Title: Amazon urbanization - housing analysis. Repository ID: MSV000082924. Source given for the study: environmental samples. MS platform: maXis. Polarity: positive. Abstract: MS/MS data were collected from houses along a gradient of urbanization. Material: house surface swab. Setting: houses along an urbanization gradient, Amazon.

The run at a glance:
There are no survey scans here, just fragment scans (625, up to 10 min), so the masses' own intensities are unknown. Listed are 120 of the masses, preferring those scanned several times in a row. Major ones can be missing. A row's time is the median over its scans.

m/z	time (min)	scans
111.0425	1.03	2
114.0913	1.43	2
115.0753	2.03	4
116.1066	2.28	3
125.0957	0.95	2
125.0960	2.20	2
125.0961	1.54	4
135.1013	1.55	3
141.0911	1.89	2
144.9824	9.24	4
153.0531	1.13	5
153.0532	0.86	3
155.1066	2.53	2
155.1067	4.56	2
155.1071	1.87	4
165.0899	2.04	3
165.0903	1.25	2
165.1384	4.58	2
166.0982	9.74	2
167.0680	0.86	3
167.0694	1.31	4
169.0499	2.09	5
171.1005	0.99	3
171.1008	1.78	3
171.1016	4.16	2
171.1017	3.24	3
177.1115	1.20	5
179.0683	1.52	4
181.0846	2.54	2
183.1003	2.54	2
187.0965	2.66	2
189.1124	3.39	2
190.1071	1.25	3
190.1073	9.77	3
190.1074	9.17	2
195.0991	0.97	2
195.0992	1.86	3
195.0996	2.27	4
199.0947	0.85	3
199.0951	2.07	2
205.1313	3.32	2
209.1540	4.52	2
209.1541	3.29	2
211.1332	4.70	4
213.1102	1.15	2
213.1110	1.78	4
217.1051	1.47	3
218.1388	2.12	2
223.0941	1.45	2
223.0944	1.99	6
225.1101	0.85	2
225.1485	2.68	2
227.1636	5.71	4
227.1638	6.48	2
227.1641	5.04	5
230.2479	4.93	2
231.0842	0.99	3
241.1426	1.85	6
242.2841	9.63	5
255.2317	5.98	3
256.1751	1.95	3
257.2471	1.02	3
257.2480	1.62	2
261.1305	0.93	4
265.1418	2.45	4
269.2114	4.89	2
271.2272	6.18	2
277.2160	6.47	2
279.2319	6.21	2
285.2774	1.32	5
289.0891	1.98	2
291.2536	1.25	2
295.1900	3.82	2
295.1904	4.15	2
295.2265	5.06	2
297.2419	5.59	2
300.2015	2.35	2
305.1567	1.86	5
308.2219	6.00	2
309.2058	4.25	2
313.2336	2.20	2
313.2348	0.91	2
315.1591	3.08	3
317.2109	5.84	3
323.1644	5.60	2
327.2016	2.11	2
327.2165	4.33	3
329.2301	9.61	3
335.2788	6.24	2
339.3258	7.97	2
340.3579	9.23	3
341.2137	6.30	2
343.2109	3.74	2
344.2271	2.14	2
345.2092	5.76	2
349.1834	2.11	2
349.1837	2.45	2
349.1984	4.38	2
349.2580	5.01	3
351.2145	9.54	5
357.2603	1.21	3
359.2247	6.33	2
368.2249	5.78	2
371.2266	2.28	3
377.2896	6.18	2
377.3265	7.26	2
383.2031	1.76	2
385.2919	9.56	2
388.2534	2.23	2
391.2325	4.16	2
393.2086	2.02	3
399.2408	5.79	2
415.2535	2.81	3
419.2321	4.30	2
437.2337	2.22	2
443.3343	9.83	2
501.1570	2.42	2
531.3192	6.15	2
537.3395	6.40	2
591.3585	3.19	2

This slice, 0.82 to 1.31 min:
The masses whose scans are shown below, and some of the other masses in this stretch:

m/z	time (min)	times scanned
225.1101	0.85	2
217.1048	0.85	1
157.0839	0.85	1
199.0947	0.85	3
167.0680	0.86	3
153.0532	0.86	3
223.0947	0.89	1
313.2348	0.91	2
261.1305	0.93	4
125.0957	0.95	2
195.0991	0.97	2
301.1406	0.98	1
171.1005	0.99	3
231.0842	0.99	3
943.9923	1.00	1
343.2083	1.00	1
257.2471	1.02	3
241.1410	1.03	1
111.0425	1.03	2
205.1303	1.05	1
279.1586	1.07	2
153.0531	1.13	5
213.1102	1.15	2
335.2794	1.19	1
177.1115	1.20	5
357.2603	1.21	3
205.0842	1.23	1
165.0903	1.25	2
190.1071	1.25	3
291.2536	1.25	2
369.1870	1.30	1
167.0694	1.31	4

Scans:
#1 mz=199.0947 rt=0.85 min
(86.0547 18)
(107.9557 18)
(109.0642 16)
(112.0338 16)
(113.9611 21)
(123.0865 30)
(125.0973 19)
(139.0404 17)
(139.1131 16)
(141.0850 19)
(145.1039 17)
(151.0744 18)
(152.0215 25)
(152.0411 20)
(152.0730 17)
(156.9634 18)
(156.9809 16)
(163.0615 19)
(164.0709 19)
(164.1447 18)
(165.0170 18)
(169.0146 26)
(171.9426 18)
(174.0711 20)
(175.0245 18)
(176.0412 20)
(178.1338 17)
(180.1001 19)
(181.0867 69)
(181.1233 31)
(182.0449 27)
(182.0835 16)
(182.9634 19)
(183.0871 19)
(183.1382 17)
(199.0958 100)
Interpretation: Best ion formula, uncertain: C10H15O4+. A better scan would help confirm this. Much of the strong signal is not assigned to this ion.

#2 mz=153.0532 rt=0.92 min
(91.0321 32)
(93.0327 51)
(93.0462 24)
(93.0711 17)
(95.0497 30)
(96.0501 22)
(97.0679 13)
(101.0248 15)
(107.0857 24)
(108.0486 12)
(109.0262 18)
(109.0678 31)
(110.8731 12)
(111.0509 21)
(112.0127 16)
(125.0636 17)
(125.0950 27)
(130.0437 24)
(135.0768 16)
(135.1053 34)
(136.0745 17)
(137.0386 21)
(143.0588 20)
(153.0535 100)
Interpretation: Best ion formula, uncertain: C8H9O3+. A better scan would help confirm this. Much of the strong signal is not assigned to this ion.

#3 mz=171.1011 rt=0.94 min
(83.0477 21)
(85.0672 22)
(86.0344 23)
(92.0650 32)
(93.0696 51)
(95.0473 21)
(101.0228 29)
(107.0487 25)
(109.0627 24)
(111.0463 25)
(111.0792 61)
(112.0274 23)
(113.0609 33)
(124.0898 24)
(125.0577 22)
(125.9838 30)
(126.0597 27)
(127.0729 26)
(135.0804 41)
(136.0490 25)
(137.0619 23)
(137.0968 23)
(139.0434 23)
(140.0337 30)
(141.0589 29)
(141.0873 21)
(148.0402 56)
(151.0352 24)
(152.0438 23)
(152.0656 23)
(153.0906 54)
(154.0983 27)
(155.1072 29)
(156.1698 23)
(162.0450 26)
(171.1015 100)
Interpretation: Best ion formula, uncertain: C9H15O3+.

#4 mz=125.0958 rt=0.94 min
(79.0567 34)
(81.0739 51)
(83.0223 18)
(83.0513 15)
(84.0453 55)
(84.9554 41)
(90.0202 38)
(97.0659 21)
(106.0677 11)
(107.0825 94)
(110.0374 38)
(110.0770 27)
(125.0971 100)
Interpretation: Best ion formula, uncertain: C8H13O+. A better scan would help confirm this.

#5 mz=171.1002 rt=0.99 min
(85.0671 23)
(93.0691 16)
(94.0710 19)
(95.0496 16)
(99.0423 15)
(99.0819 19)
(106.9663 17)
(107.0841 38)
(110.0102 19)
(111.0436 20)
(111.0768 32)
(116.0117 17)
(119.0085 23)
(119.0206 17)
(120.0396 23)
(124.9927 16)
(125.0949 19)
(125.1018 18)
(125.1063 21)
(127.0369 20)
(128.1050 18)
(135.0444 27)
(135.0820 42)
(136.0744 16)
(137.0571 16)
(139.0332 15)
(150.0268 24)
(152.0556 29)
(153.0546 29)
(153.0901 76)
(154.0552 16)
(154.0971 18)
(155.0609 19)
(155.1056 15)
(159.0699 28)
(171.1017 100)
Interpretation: Best ion formula, uncertain: C9H15O3+. Much of the strong signal is not assigned to this ion.

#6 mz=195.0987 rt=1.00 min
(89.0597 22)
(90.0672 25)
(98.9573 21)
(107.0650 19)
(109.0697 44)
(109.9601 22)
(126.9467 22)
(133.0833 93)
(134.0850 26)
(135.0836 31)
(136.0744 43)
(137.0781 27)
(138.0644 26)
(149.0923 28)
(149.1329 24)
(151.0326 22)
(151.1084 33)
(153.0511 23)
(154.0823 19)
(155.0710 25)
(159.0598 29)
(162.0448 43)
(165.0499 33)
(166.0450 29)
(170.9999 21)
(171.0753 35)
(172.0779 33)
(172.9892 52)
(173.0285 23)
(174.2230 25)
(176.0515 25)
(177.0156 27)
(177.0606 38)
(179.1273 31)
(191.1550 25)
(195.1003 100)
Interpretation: Best ion formula, uncertain: C9H16NaO3+. Another ion of the same compound would help confirm this. Much of the strong signal is not assigned to this ion.

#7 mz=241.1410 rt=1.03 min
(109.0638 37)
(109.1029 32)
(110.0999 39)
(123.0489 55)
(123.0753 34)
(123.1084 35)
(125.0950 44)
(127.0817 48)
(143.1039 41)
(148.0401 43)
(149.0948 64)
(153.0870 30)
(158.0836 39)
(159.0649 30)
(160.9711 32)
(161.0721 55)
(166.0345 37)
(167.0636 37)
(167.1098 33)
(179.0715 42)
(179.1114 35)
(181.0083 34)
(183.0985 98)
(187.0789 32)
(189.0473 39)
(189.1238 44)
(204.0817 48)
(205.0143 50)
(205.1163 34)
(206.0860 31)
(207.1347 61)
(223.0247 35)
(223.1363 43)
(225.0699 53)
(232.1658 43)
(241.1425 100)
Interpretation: Tentatively the lipid MG 8:0 (C11H22O4, [M+Na]+). Much of the strong signal is not assigned to this ion.

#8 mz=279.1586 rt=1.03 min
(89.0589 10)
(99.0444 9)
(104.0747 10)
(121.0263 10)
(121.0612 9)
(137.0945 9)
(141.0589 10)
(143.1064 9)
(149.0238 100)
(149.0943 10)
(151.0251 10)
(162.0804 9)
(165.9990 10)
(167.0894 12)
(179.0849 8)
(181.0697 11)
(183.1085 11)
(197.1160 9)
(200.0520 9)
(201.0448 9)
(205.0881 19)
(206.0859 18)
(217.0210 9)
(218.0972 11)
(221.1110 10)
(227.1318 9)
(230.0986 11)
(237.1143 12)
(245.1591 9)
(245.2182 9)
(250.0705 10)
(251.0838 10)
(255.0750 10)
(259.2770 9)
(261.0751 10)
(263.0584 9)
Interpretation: Best ion formula, uncertain: C16H23O4+.

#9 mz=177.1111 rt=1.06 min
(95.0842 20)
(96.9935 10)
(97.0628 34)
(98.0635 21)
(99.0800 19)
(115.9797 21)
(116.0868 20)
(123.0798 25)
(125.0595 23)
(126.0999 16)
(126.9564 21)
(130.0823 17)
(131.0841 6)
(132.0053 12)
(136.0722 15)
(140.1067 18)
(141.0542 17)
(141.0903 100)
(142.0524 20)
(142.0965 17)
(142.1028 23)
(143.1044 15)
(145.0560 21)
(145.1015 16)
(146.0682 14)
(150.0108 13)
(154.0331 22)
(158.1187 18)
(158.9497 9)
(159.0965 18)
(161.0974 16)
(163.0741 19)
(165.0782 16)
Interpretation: Best ion formula, uncertain: C8H17O4+. Much of the strong signal is not assigned to this ion.

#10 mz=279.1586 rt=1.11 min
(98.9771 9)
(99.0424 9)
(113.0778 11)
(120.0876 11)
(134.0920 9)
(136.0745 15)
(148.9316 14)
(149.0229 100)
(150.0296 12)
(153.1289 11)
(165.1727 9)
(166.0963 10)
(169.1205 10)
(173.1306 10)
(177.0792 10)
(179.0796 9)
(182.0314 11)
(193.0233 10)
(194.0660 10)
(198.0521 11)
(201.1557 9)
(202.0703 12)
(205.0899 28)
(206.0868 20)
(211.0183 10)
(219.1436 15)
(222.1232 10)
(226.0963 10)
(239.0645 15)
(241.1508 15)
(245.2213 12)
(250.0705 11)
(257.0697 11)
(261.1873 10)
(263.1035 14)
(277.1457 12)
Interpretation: The ion is C16H23O4+. Much of the strong signal is not assigned to this ion.

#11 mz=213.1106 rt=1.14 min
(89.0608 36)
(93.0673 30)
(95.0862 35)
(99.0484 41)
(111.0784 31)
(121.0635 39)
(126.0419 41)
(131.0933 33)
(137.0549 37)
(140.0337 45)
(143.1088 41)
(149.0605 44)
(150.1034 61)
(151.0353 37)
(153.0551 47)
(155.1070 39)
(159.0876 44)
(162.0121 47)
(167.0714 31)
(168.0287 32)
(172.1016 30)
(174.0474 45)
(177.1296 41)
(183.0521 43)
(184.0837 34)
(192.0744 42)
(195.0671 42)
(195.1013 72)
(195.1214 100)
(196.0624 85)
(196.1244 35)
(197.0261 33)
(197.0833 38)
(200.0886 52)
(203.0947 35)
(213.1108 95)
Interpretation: Best ion formula, uncertain: C9H18NaO4+. The call may need more than this one scan. Much of the strong signal is not assigned to this ion.

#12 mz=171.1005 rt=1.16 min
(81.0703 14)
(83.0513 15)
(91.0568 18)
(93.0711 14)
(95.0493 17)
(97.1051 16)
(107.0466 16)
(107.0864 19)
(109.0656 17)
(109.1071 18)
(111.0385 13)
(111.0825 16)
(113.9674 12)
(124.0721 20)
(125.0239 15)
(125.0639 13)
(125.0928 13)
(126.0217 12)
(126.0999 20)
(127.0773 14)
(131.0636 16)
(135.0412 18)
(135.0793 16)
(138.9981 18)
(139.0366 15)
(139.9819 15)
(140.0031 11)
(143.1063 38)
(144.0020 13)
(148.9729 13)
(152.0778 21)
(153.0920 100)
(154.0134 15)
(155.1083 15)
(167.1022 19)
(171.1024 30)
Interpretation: Best ion formula, uncertain: C9H15O3+. Much of the strong signal is not assigned to this ion.

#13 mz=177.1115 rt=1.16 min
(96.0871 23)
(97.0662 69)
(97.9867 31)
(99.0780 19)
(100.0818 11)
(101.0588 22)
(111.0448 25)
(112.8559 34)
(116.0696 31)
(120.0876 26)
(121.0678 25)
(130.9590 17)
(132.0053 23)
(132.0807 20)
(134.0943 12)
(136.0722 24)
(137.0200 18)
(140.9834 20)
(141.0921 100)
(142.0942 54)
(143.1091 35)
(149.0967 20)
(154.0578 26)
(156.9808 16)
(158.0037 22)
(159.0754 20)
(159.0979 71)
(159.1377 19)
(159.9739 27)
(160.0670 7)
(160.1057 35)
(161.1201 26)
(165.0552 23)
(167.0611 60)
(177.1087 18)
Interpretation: Best ion formula, uncertain: C8H17O4+. Much of the strong signal is not assigned to this ion.

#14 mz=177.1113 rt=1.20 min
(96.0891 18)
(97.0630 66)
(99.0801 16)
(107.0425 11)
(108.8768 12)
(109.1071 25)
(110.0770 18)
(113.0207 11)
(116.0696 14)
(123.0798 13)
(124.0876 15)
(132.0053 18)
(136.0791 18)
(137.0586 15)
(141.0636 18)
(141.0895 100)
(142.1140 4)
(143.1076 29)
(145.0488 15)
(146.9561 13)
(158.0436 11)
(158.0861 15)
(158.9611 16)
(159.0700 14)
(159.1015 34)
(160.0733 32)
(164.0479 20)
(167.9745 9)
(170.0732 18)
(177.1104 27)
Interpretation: Best ion formula, uncertain: C8H17O4+. Much of the strong signal is not assigned to this ion.

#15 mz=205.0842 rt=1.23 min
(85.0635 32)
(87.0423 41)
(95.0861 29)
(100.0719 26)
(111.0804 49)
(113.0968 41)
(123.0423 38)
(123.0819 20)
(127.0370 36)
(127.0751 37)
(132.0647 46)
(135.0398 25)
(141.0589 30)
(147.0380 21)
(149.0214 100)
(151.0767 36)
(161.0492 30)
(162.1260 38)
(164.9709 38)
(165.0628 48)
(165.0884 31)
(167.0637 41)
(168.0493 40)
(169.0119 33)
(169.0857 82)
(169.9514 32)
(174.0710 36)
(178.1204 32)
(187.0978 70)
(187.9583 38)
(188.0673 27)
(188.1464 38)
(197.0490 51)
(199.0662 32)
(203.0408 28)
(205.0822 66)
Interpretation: Best ion formula, uncertain: C10H14NaO3+. The call may need more than this one scan.

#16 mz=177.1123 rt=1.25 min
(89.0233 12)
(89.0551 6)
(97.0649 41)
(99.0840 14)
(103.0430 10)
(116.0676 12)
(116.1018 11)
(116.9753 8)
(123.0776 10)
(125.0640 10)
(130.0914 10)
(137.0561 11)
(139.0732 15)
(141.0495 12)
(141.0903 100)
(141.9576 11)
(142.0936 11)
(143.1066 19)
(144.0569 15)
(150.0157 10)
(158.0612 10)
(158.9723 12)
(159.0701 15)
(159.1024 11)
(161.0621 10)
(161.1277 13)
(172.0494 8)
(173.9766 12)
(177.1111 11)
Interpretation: Best ion formula, uncertain: C8H17O4+.

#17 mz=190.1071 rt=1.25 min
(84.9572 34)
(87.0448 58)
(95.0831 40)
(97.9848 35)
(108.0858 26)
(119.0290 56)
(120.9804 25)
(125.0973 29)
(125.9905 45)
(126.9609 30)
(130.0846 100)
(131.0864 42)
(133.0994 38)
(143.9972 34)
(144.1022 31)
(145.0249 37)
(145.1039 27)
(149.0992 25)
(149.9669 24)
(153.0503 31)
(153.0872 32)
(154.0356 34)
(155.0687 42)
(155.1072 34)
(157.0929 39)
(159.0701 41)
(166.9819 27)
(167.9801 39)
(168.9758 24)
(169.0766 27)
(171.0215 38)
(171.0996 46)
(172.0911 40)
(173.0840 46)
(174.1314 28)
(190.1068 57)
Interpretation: Best ion formula, uncertain: C8H16NO4+. Much of the strong signal is not assigned to this ion.

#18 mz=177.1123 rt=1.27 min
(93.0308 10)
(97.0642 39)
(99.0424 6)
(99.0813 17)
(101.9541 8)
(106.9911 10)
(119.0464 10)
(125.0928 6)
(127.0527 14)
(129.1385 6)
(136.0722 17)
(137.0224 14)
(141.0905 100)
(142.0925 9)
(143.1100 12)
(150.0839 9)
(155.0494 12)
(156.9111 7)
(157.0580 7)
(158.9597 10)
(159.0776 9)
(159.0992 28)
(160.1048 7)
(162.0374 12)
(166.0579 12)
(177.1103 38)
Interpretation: Best ion formula, uncertain: C8H17O4+.
Structure candidates for C8H16O4 [M+H]+, most likely first: 2,3,5,6-tetramethyl-1,4-dioxane-2,5-diol, CC1OC(C)(O)C(C)OC1(C)O (0.13) | none of these (0.87)
Peaks: 177.1103 precursor | 141.0905 C8H13O2+ | 99.0813 C6H11O+ | 97.0642 C6H9O+

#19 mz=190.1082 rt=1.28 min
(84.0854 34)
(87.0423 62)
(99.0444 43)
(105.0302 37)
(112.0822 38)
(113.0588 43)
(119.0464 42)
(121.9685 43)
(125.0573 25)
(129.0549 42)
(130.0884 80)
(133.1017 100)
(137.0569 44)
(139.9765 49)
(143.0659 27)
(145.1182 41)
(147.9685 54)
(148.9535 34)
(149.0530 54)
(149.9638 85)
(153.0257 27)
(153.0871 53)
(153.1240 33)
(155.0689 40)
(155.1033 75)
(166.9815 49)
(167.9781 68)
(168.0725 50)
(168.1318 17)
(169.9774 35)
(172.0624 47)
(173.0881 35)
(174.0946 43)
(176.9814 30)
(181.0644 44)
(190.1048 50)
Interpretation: Best ion formula, uncertain: C8H16NO4+. A better scan would help confirm this. Much of the strong signal is not assigned to this ion.

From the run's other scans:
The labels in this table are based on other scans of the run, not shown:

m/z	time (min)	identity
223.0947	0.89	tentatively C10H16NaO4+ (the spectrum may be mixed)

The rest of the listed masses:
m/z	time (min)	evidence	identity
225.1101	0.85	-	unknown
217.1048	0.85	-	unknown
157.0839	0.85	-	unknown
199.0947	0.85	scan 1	tentatively C10H15O4+ (the spectrum may be mixed)
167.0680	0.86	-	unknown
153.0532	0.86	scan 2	tentatively C8H9O3+ (the spectrum may be mixed)
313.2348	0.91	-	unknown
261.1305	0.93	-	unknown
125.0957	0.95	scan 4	tentatively C8H13O+
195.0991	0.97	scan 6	tentatively C9H16NaO3+ (the spectrum may be mixed)
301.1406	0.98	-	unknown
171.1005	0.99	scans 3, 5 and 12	tentatively C9H15O3+
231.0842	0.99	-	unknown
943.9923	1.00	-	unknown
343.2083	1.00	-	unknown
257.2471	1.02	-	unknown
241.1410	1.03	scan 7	tentatively MG 8:0, C11H22O4 [M+Na]+ (the spectrum may be mixed)
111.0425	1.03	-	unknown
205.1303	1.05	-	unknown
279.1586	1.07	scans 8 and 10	tentatively C16H23O4+
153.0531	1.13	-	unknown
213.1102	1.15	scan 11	tentatively C9H18NaO4+ (the spectrum may be mixed)
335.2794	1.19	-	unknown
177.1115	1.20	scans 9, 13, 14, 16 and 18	tentatively C8H17O4+ (the spectrum may be mixed)
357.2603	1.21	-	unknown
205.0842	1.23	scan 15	tentatively C10H14NaO3+
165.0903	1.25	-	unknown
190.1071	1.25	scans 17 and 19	tentatively C8H16NO4+ (the spectrum may be mixed)
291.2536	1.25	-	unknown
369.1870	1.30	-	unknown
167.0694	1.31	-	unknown